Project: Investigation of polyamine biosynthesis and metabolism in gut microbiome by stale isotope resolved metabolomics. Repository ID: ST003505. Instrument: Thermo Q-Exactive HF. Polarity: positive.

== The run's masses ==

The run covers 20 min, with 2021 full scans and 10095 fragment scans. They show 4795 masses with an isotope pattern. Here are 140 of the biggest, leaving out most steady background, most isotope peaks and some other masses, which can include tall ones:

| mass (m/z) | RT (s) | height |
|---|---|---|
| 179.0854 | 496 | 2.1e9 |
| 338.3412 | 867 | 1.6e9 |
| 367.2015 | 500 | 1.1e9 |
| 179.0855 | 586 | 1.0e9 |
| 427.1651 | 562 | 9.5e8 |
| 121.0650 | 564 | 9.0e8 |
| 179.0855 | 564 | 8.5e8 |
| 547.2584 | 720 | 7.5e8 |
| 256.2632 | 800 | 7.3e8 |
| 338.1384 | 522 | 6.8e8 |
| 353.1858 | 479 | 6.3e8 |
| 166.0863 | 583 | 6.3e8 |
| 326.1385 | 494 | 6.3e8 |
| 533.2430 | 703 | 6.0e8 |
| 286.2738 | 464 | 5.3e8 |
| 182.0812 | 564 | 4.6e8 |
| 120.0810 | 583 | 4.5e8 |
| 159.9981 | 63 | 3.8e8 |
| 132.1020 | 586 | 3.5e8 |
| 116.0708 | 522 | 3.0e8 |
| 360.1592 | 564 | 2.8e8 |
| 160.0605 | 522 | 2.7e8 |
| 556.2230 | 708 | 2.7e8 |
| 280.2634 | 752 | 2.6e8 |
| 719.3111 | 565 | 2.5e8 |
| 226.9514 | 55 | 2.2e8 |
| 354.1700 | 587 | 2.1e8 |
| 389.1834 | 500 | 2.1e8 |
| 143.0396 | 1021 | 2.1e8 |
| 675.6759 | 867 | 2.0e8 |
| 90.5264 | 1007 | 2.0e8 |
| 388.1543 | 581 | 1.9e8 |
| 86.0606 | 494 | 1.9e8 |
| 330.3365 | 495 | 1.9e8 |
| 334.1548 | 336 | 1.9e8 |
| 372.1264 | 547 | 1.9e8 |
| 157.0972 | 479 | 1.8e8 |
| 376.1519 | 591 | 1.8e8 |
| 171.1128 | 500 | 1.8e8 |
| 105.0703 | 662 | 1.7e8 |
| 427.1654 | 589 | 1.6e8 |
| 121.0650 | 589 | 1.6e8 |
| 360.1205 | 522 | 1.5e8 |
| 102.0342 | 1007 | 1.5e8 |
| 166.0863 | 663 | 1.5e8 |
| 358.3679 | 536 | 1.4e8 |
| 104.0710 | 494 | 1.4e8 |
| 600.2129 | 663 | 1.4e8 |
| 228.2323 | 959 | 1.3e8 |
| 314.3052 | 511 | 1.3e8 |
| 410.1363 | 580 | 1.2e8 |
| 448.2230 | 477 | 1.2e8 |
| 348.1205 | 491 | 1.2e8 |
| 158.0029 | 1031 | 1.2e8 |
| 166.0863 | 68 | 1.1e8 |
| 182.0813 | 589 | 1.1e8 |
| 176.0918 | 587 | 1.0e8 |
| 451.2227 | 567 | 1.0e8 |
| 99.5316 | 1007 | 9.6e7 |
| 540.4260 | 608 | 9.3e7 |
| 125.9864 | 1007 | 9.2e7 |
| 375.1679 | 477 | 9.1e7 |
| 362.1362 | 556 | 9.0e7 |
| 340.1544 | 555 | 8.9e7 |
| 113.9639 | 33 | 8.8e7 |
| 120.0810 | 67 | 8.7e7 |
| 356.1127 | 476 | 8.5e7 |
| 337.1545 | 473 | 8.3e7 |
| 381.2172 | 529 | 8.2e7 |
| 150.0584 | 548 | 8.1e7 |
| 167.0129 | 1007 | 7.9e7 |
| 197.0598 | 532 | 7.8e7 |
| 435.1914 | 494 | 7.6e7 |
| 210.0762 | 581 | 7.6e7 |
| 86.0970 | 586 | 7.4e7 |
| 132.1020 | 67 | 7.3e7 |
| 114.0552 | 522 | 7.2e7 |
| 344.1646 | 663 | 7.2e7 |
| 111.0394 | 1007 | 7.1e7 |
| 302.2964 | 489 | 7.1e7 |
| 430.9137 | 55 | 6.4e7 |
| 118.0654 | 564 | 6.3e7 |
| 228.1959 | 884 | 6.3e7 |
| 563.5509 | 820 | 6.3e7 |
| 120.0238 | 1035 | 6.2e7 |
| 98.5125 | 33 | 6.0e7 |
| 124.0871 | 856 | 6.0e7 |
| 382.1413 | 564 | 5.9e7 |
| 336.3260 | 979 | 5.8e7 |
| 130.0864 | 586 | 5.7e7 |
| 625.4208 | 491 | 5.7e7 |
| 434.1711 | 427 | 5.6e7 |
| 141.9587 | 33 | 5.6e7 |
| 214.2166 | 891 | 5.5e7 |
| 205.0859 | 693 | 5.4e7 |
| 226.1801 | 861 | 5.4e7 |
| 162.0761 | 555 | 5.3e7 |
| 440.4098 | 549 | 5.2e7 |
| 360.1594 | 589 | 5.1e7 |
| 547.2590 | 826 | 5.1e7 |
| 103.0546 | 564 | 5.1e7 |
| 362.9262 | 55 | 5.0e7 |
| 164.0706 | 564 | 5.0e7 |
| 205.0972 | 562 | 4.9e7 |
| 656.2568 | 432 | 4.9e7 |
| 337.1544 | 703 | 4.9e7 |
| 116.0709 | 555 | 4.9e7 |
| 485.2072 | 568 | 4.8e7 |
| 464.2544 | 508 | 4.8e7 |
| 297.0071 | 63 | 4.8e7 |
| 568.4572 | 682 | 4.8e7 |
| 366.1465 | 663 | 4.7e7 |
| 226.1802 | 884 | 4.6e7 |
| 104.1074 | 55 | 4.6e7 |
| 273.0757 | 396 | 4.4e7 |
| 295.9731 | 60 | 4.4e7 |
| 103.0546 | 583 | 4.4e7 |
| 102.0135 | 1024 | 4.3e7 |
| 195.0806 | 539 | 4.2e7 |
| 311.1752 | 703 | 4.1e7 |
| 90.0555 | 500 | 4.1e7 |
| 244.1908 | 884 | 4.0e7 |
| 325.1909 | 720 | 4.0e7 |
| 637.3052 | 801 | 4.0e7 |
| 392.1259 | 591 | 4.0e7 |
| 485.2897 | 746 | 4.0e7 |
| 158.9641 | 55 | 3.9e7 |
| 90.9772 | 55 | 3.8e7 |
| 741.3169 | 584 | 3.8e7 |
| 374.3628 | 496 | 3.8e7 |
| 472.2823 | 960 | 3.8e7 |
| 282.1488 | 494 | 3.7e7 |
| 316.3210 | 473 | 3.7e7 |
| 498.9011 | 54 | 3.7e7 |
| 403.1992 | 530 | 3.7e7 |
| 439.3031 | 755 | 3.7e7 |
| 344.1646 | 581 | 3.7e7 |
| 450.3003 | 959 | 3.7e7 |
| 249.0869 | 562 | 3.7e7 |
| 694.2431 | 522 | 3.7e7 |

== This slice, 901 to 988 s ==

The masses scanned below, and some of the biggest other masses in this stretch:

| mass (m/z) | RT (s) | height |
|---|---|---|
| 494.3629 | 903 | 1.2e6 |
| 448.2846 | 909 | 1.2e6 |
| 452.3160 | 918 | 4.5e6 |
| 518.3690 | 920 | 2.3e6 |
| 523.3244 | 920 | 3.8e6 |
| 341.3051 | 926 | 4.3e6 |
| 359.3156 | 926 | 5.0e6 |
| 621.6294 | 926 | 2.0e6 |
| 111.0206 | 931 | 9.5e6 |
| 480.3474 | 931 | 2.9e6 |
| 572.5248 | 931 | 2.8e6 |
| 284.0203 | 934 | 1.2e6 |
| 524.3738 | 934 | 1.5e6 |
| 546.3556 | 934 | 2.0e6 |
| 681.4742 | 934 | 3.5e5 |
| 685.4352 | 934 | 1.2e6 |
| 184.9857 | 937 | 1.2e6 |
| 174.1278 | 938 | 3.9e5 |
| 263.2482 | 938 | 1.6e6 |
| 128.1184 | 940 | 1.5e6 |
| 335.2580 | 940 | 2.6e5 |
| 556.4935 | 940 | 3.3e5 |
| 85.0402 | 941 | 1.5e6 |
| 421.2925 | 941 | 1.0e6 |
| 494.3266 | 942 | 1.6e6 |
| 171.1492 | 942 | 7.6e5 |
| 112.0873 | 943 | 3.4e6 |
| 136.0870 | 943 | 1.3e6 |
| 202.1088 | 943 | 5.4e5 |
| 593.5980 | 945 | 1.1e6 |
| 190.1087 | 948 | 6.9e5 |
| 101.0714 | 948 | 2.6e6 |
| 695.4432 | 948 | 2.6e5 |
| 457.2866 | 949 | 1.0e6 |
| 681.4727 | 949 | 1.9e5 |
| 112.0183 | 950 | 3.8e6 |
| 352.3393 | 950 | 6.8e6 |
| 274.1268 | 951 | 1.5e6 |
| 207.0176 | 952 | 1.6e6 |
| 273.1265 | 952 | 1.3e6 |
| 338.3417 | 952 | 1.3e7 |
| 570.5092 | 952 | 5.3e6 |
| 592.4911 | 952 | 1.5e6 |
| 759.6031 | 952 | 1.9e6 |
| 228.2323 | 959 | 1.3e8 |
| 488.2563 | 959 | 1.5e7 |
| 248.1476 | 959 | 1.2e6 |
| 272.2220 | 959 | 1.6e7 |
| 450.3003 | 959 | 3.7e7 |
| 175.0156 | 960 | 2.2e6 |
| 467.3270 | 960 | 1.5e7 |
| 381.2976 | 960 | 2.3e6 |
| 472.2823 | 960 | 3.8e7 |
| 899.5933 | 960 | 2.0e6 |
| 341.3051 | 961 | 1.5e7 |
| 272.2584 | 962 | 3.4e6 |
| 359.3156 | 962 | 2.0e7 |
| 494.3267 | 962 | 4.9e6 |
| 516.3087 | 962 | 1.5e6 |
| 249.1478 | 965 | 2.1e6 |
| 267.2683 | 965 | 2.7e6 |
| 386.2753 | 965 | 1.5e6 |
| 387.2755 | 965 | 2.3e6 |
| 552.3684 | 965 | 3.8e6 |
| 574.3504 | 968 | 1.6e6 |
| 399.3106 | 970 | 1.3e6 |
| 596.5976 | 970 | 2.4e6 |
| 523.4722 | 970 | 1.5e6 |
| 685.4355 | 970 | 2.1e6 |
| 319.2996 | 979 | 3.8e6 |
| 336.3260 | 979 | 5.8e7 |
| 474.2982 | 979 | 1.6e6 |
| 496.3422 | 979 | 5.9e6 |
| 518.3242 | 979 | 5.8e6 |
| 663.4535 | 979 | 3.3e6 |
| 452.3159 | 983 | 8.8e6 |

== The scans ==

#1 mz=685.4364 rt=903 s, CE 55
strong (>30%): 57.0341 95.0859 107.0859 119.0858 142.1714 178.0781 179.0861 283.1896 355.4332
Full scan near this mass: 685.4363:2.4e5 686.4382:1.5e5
Likely formula C42H63O4P ([M+Na]+, ion C42H63NaO4P+). This ion alone may not settle the call. Estimated probability 0.71.

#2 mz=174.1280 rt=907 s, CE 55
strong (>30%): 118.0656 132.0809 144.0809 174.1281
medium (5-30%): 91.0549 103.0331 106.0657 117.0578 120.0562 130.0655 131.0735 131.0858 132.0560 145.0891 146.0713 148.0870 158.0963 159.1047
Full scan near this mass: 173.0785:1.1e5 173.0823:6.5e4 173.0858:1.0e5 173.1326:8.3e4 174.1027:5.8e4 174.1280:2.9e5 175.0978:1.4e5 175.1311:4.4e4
Precursor loses C3H6 to 132.0809, C4H8 to 118.0656, C5H8 to 106.0657. Assigned ions: 158.0963 C11H12N+, 144.0809 C10H10N+, 132.0809 C9H10N+, 131.0858 C10H11+, 118.0656 C8H8N+, 91.0549 C7H7+. [M+H]+ of C12H15N; best candidate, uncertain: 2,2,4-Trimethyl-1,2-dihydroquinoline, CC1=CC(C)(C)Nc2ccccc21. Estimated probability 0.53. Class: Quinolines and derivatives.
Possible structures for C12H15N [M+H]+ (probability):
- 0.53 2,2,4-Trimethyl-1,2-dihydroquinoline, CC1=CC(C)(C)Nc2ccccc21
- 0.47 none of these

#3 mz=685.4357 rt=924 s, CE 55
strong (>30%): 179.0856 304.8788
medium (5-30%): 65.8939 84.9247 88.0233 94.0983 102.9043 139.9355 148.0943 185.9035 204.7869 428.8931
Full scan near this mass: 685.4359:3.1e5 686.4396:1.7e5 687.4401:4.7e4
The ion is C42H63NaO4P+. This ion alone may not settle the call. Much of the strong signal is not assigned to this ion.

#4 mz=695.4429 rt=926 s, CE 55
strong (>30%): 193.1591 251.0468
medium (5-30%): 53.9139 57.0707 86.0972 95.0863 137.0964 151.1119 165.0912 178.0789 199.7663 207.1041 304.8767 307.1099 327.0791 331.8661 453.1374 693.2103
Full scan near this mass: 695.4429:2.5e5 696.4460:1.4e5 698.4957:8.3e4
By mass alone: 137.0964 C9H13O+, 95.0863 C7H11+, 86.0972 C5H12N+. No confident formula. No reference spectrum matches.

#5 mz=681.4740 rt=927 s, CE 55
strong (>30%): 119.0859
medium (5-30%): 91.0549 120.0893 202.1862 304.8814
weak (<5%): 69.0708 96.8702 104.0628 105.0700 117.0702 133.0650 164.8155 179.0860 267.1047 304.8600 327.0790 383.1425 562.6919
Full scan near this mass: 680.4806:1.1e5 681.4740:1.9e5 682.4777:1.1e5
By mass alone: 119.0859 C9H11+, 91.0549 C7H7+. No confident formula. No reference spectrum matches.

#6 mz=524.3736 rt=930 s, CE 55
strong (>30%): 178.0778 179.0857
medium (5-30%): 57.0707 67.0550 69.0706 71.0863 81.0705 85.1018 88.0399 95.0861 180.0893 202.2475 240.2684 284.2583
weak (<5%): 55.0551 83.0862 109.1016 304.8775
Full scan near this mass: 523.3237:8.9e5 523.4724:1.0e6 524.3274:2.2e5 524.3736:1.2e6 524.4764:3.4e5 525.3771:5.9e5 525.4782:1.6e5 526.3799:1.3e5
Assigned product ions: 179.0857 C14H11+, 57.0707 C4H9+. Tentative composition C33H50NO4+. Estimated probability 0.51.

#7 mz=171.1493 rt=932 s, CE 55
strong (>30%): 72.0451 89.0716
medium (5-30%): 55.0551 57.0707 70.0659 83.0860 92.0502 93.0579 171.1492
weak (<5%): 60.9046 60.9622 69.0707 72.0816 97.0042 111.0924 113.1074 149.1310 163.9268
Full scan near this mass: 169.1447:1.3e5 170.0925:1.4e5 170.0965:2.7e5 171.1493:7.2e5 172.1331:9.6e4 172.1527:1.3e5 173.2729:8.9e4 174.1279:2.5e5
Fragment formulas: 89.0716 C3H9N2O+, 83.0860 C6H11+, 72.0451 C3H6NO+, 55.0551 C4H7+. Likely formula C9H18N2O ([M+H]+, ion C9H19N2O+). Estimated probability 0.87.
Possible structures for C9H18N2O [M+H]+ (probability):
- 0.17 3-Cyclohexyl-1,1-dimethylurea, CN(C)C(=O)NC1CCCCC1
- 0.83 none of these

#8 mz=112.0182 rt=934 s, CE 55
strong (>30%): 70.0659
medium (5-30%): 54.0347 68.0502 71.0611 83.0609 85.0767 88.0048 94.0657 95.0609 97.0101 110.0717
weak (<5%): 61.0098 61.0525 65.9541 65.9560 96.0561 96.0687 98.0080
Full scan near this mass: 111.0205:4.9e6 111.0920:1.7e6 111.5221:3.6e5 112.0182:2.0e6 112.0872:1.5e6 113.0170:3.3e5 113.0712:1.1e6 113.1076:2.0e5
No confident formula. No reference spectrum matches. The spectrum may be mixed.

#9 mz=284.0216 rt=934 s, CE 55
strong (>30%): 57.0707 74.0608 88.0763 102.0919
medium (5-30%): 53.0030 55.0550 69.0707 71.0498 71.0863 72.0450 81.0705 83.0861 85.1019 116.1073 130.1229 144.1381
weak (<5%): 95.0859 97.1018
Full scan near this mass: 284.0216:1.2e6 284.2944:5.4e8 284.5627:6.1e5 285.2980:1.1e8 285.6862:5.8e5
By mass alone: 83.0861 C6H11+, 74.0608 C3H8NO+, 71.0863 C5H11+, 71.0498 C4H7O+, 69.0707 C5H9+. No confident formula. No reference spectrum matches. The spectrum may be mixed.

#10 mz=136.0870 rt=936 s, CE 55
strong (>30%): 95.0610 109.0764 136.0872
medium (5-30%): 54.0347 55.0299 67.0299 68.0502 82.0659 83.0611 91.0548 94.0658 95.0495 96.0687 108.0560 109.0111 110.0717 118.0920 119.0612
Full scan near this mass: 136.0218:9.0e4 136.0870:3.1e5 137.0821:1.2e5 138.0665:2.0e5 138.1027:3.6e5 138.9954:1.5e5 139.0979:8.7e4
Peaks explained: 109.0764 C6H9N2+, 95.0610 C5H7N2+, 68.0502 C4H6N+. The ion is C7H10N3+. Estimated probability 1.00.

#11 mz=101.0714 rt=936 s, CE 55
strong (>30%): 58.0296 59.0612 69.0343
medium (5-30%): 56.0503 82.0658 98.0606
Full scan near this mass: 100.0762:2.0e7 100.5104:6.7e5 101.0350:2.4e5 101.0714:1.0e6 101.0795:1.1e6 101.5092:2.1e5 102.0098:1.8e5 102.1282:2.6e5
Precursor loses C2H2O to 59.0612. Fragments: 59.0612 C2H7N2+, 58.0296 C2H4NO+, 56.0503 C3H6N+. Likely formula C4H8N2O ([M+H]+, ion C4H9N2O+). Estimated probability 0.79. The spectrum may be mixed.

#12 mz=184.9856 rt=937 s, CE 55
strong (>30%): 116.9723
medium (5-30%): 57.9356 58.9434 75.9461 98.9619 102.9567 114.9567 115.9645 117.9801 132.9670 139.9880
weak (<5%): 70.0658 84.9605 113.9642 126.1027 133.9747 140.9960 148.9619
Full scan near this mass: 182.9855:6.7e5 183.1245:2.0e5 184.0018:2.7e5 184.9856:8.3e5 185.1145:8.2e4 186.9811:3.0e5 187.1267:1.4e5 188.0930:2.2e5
Likely inorganic or metal-containing ion. Estimated probability 0.80.

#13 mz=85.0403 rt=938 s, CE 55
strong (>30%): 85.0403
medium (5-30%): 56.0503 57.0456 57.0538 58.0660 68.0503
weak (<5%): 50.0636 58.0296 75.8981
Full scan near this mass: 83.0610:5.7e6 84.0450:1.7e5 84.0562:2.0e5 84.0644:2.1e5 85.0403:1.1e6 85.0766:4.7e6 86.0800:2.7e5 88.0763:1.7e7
No confident formula. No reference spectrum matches. The spectrum may be mixed.

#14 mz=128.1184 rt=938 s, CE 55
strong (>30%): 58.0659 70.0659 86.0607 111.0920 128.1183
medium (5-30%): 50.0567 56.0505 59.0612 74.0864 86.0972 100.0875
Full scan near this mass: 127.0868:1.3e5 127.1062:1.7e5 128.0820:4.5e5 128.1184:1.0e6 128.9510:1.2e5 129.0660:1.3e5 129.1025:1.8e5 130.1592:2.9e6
Assigned product ions: 111.0920 C6H11N2+, 100.0875 C4H10N3+, 70.0659 C4H8N+, 59.0612 C2H7N2+, 58.0659 C3H8N+, 56.0505 C3H6N+. The ion is C6H14N3+. Estimated probability 1.00.
Possible structures for C6H13N3 [M+H]+ (probability):
- 0.05 3-(3-aminopropylamino)propanenitrile, N#CCCNCCCN
- 0.05 (2-methyl-1,4,5,6-tetrahydropyrimidin-6-yl)methanamine, CC1=NCCC(CN)N1
- 0.90 none of these

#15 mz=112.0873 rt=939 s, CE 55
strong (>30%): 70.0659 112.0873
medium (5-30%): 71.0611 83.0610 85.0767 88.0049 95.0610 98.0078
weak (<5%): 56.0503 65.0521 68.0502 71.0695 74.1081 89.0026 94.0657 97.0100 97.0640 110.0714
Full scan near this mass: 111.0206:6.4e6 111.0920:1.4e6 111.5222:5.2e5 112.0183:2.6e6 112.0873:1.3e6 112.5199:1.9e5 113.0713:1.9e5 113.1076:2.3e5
Peaks explained: 95.0610 C5H7N2+, 85.0767 C4H9N2+, 83.0610 C4H7N2+, 71.0611 C3H7N2+, 70.0659 C4H8N+, 68.0502 C4H6N+. Likely formula C5H9N3 ([M+H]+, ion C5H10N3+). Estimated probability 0.93.

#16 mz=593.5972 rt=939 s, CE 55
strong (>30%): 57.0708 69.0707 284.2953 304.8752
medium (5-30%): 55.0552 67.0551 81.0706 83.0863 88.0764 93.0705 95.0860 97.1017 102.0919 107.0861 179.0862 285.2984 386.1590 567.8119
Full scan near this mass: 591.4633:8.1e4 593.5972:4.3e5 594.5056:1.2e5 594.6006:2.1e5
By mass alone: 95.0860 C7H11+, 93.0705 C7H9+, 88.0764 C4H10NO+, 83.0863 C6H11+, 81.0706 C6H9+. No confident formula. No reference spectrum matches.

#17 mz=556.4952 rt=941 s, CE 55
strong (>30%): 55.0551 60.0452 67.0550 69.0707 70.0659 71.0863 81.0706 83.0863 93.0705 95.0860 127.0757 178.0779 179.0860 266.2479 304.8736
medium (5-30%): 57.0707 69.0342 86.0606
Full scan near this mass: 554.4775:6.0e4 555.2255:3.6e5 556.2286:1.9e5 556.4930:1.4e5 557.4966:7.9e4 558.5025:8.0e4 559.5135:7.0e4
Assigned ions: 95.0860 C7H11+, 81.0706 C6H9+, 71.0863 C5H11+, 70.0659 C4H8N+, 67.0550 C5H7+, 60.0452 C2H6NO+. Tentative composition C33H66NO5+. Estimated probability 0.71. The spectrum may be mixed.

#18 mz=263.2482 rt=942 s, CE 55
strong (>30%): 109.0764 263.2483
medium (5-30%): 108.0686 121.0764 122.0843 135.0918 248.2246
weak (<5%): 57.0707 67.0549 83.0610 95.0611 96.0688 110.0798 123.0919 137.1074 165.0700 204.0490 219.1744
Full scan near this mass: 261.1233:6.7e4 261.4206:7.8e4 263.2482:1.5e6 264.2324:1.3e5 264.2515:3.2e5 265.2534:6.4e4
Assigned ions: 135.0918 C8H11N2+, 121.0764 C7H9N2+, 109.0764 C6H9N2+. Tentative composition C17H31N2+. Estimated probability 0.51.

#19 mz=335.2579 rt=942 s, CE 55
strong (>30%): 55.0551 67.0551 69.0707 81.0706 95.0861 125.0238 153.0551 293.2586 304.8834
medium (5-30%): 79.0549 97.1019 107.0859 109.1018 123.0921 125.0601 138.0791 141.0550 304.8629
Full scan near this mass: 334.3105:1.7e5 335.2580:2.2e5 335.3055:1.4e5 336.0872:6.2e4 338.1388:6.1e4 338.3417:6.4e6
Fragments: 153.0551 C8H9O3+, 125.0238 C6H5O3+, 81.0706 C6H9+, 69.0707 C5H9+, 67.0551 C5H7+, 55.0551 C4H7+. Tentative composition C21H35O3+. Estimated probability 0.83.
Possible structures for C21H34O3 [M+H]+ (probability):
- 0.20 3-[(Z)-hexadec-7-enyl]-4-methylfuran-2,5-dione, CCCCCCCCC=CCCCCCCC1=C(C)C(=O)OC1=O
- 0.80 none of these

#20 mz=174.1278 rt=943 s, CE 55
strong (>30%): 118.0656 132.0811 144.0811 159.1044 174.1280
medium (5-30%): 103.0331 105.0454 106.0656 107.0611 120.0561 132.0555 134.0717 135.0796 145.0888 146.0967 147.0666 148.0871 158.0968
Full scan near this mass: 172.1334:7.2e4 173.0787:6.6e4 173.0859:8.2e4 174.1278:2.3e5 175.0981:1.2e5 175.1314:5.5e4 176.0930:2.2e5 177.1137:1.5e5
Fragment formulas: 144.0811 C10H10N+, 132.0811 C9H10N+, 118.0656 C8H8N+. The ion is C12H16N+. Estimated probability 0.99.
Possible structures for C12H15N [M+H]+ (probability):
- 0.26 2,2,4-Trimethyl-1,2-dihydroquinoline, CC1=CC(C)(C)Nc2ccccc21
- 0.07 1,3,3-trimethyl-2-methylideneindole, C=C1N(C)c2ccccc2C1(C)C
- 0.03 2,3,3a,4,5,6-hexahydro-1H-benzo[de]quinoline, c1cc2c3c(c1)NCCC3CCC2
- 0.64 none of these

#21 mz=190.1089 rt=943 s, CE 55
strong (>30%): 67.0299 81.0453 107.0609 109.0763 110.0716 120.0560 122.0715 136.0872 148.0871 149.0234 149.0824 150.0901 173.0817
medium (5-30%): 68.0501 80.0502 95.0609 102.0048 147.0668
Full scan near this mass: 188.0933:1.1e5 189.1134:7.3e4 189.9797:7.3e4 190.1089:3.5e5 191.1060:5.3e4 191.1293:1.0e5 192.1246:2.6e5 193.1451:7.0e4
Peaks explained: 149.0824 C7H9N4+, 110.0716 C5H8N3+. The ion is C9H12N5+. Estimated probability 0.97.

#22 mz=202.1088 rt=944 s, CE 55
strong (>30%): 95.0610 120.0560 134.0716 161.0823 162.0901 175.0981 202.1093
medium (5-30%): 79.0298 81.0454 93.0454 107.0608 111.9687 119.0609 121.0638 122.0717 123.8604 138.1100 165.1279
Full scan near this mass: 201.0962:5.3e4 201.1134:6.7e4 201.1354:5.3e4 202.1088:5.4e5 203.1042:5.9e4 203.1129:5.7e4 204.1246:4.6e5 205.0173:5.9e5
Peaks explained: 161.0823 C8H9N4+, 120.0560 C6H6N3+. The ion is C10H12N5+. Estimated probability 0.99.

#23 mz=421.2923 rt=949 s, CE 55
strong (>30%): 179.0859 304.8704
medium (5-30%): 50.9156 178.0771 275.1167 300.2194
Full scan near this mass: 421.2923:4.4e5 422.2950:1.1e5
Tentative composition C23H42NaO5+. This ion alone may not settle the call. Much of the strong signal is not assigned to this ion.

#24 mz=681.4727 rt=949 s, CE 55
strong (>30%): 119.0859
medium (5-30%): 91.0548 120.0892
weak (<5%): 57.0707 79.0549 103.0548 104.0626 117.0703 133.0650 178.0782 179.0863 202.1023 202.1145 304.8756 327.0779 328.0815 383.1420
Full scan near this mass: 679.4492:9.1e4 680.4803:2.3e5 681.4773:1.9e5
By mass alone: 119.0859 C9H11+, 91.0548 C7H7+. No confident formula. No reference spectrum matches.

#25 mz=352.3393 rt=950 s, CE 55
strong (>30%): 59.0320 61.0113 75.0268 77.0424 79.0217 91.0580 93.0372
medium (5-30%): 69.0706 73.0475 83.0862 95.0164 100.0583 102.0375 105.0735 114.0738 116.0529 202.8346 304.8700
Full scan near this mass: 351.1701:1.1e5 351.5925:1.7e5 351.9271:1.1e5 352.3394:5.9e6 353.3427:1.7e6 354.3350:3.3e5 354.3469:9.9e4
By mass alone: 83.0862 C6H11+, 69.0706 C5H9+. No confident formula. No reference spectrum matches.

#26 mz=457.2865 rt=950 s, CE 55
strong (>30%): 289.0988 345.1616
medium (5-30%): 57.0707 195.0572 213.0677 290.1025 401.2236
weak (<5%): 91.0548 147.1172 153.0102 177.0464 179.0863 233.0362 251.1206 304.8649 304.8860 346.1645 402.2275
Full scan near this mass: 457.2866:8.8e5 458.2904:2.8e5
Fragments: 213.0677 C10H14O3P+, 57.0707 C4H9+. Likely formula C28H41O3P ([M+H]+, ion C28H42O3P+).

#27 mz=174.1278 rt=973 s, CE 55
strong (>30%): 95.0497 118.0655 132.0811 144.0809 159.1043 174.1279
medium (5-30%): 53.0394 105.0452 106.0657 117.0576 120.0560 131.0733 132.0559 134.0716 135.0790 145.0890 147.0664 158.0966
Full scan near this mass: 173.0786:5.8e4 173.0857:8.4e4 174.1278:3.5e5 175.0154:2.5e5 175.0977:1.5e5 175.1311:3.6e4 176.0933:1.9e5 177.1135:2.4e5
Precursor loses C3H6 to 132.0811, C4H8 to 118.0655, C5H8 to 106.0657. Peaks explained: 144.0809 C10H10N+, 132.0811 C9H10N+. Likely formula C12H15N ([M+H]+, ion C12H16N+). Estimated probability 0.80.
Possible structures for C12H15N [M+H]+ (probability):
- 0.35 2,2,4-Trimethyl-1,2-dihydroquinoline, CC1=CC(C)(C)Nc2ccccc21
- 0.04 1,3,3-trimethyl-2-methylideneindole, C=C1N(C)c2ccccc2C1(C)C
- 0.03 1'-ethyl-1',2'-dihydrospiro[cyclopropane-1,3'-indole], CCN1CC2(CC2)c2ccccc21
- 0.58 none of these

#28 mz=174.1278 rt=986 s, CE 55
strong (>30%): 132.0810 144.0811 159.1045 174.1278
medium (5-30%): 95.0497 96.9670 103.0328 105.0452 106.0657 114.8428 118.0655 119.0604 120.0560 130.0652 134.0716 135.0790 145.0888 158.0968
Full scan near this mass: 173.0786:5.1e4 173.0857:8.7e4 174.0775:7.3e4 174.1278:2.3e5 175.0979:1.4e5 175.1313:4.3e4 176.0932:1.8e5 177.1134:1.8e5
Precursor loses C3H6 to 132.0810, C4H8 to 118.0655, C5H8 to 106.0657. Tentatively 2,2,4-Trimethyl-1,2-dihydroquinoline, CC1=CC(C)(C)Nc2ccccc21 or a related isomer (C12H15N, [M+H]+). Estimated probability 0.69. Class: Quinolines and derivatives.
Possible structures for C12H15N [M+H]+ (probability):
- 0.41 2,2,4-Trimethyl-1,2-dihydroquinoline, CC1=CC(C)(C)Nc2ccccc21
- 0.59 none of these

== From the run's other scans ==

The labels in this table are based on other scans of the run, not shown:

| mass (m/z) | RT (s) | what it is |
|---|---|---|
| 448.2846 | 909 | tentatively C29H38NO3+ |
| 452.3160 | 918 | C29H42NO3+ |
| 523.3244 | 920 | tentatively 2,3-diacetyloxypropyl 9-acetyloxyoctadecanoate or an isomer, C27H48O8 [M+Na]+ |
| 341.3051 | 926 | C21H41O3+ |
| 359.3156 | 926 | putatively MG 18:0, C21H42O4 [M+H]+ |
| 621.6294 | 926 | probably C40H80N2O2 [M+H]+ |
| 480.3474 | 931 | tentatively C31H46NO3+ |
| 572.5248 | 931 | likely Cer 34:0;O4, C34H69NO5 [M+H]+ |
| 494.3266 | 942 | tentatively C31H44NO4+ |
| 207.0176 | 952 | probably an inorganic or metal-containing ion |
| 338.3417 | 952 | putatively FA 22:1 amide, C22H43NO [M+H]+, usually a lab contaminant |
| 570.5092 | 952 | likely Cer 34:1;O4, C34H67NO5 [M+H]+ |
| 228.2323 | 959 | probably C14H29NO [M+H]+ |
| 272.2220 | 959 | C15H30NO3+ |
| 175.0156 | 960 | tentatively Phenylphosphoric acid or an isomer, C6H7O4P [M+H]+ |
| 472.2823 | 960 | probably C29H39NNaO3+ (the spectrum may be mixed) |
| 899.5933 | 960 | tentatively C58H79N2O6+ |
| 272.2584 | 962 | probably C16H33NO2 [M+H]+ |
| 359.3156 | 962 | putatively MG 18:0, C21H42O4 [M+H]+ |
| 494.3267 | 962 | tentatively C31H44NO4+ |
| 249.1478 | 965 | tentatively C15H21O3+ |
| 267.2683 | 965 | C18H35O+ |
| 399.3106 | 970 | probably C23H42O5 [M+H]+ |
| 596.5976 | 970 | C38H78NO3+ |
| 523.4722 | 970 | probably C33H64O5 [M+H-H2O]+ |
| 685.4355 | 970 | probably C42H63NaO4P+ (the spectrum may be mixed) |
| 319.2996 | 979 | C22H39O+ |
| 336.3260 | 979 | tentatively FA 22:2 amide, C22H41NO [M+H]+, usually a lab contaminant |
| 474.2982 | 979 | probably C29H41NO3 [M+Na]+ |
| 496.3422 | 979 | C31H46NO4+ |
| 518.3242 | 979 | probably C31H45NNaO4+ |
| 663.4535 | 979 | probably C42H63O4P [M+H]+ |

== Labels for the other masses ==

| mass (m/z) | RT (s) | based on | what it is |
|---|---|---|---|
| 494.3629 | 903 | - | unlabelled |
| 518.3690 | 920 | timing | probably [M+NH4]+ of the molecule that gives 523.3244 (C27H48O8) |
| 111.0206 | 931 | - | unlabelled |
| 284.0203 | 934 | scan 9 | unlabelled |
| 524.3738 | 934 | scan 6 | tentatively C33H50NO4+ |
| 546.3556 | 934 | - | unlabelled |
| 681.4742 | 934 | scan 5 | unlabelled |
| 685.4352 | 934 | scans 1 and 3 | probably C42H63O4P [M+Na]+ |
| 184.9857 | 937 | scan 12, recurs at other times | probably an inorganic or metal-containing ion (perhaps background, or a peak's tail) |
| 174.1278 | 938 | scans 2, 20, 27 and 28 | tentatively 2,2,4-Trimethyl-1,2-dihydroquinoline, C12H15N [M+H]+, usually a lab contaminant |
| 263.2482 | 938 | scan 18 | tentatively C17H31N2+ |
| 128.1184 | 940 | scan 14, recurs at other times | C6H14N3+ (perhaps background, or a peak's tail) |
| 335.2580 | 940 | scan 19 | tentatively C21H35O3+ |
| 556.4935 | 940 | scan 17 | tentatively C33H66NO5+ (the spectrum may be mixed) |
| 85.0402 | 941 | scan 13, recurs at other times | unlabelled (perhaps background, or a peak's tail) |
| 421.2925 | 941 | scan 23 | tentatively C23H42NaO5+ (the spectrum may be mixed) |
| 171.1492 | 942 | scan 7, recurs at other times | probably C9H18N2O [M+H]+ (perhaps background, or a peak's tail) |
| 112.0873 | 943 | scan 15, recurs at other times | probably C5H9N3 [M+H]+ (perhaps background, or a peak's tail) |
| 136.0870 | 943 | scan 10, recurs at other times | C7H10N3+ (perhaps background, or a peak's tail) |
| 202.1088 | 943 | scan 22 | C10H12N5+ |
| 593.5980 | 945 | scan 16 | unlabelled |
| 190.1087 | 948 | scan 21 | C9H12N5+ |
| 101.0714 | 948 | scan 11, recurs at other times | probably C4H8N2O [M+H]+ (the spectrum may be mixed) (perhaps background, or a peak's tail) |
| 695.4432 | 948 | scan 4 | unlabelled |
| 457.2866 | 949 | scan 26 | probably C28H41O3P [M+H]+ |
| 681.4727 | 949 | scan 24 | unlabelled |
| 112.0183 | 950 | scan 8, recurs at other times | unlabelled (perhaps background, or a peak's tail) |
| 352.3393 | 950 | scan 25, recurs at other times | unlabelled (perhaps background, or a peak's tail) |
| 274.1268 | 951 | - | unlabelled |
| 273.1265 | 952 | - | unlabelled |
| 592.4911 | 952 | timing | probably [M+Na]+ of the molecule that gives 570.5092 (likely Cer 34:1;O4) |
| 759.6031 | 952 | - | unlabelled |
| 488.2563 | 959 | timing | probably [M+K]+ of the molecule that gives 472.2823 (C29H39NO3) |
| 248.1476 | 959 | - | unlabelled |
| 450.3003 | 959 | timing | probably [M+H]+ of the molecule that gives 472.2823 (C29H39NO3) |
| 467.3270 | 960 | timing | probably [M+NH4]+ of the molecule that gives 472.2823 (C29H39NO3) |
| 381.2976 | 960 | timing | probably [M+Na]+ of the molecule that gives 359.3156 (putatively MG 18:0) |
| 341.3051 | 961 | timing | probably [M+H-H2O]+ of the molecule that gives 359.3156 (putatively MG 18:0) |
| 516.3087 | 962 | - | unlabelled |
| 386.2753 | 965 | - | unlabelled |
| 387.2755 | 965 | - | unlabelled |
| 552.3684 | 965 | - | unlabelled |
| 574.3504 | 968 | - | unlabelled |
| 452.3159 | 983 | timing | probably [M+H]+ of the molecule that gives 474.2982 (C29H41NO3) |

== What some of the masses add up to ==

- At 920 s, 2 masses probably come from one molecule, tentatively 2,3-diacetyloxypropyl 9-acetyloxyoctadecanoate or an isomer (C27H48O8): 523.3244 [M+Na]+ and 518.3690 [M+NH4]+.
- At 952 s, 2 masses probably come from one molecule, likely Cer 34:1;O4 (C34H67NO5): 570.5092 [M+H]+ and 592.4911 [M+Na]+.
- At 960 s, 4 masses probably come from one molecule, C29H39NO3: 472.2823 [M+Na]+, 450.3003 [M+H]+, 467.3270 [M+NH4]+ and 488.2563 [M+K]+.
- At 962 s, 3 masses probably come from one molecule, putatively MG 18:0 (C21H42O4): 359.3156 [M+H]+, 381.2976 [M+Na]+ and 341.3051 [M+H-H2O]+.
- At 979 s, 2 masses probably come from one molecule, C29H41NO3: 474.2982 [M+Na]+ and 452.3159 [M+H]+.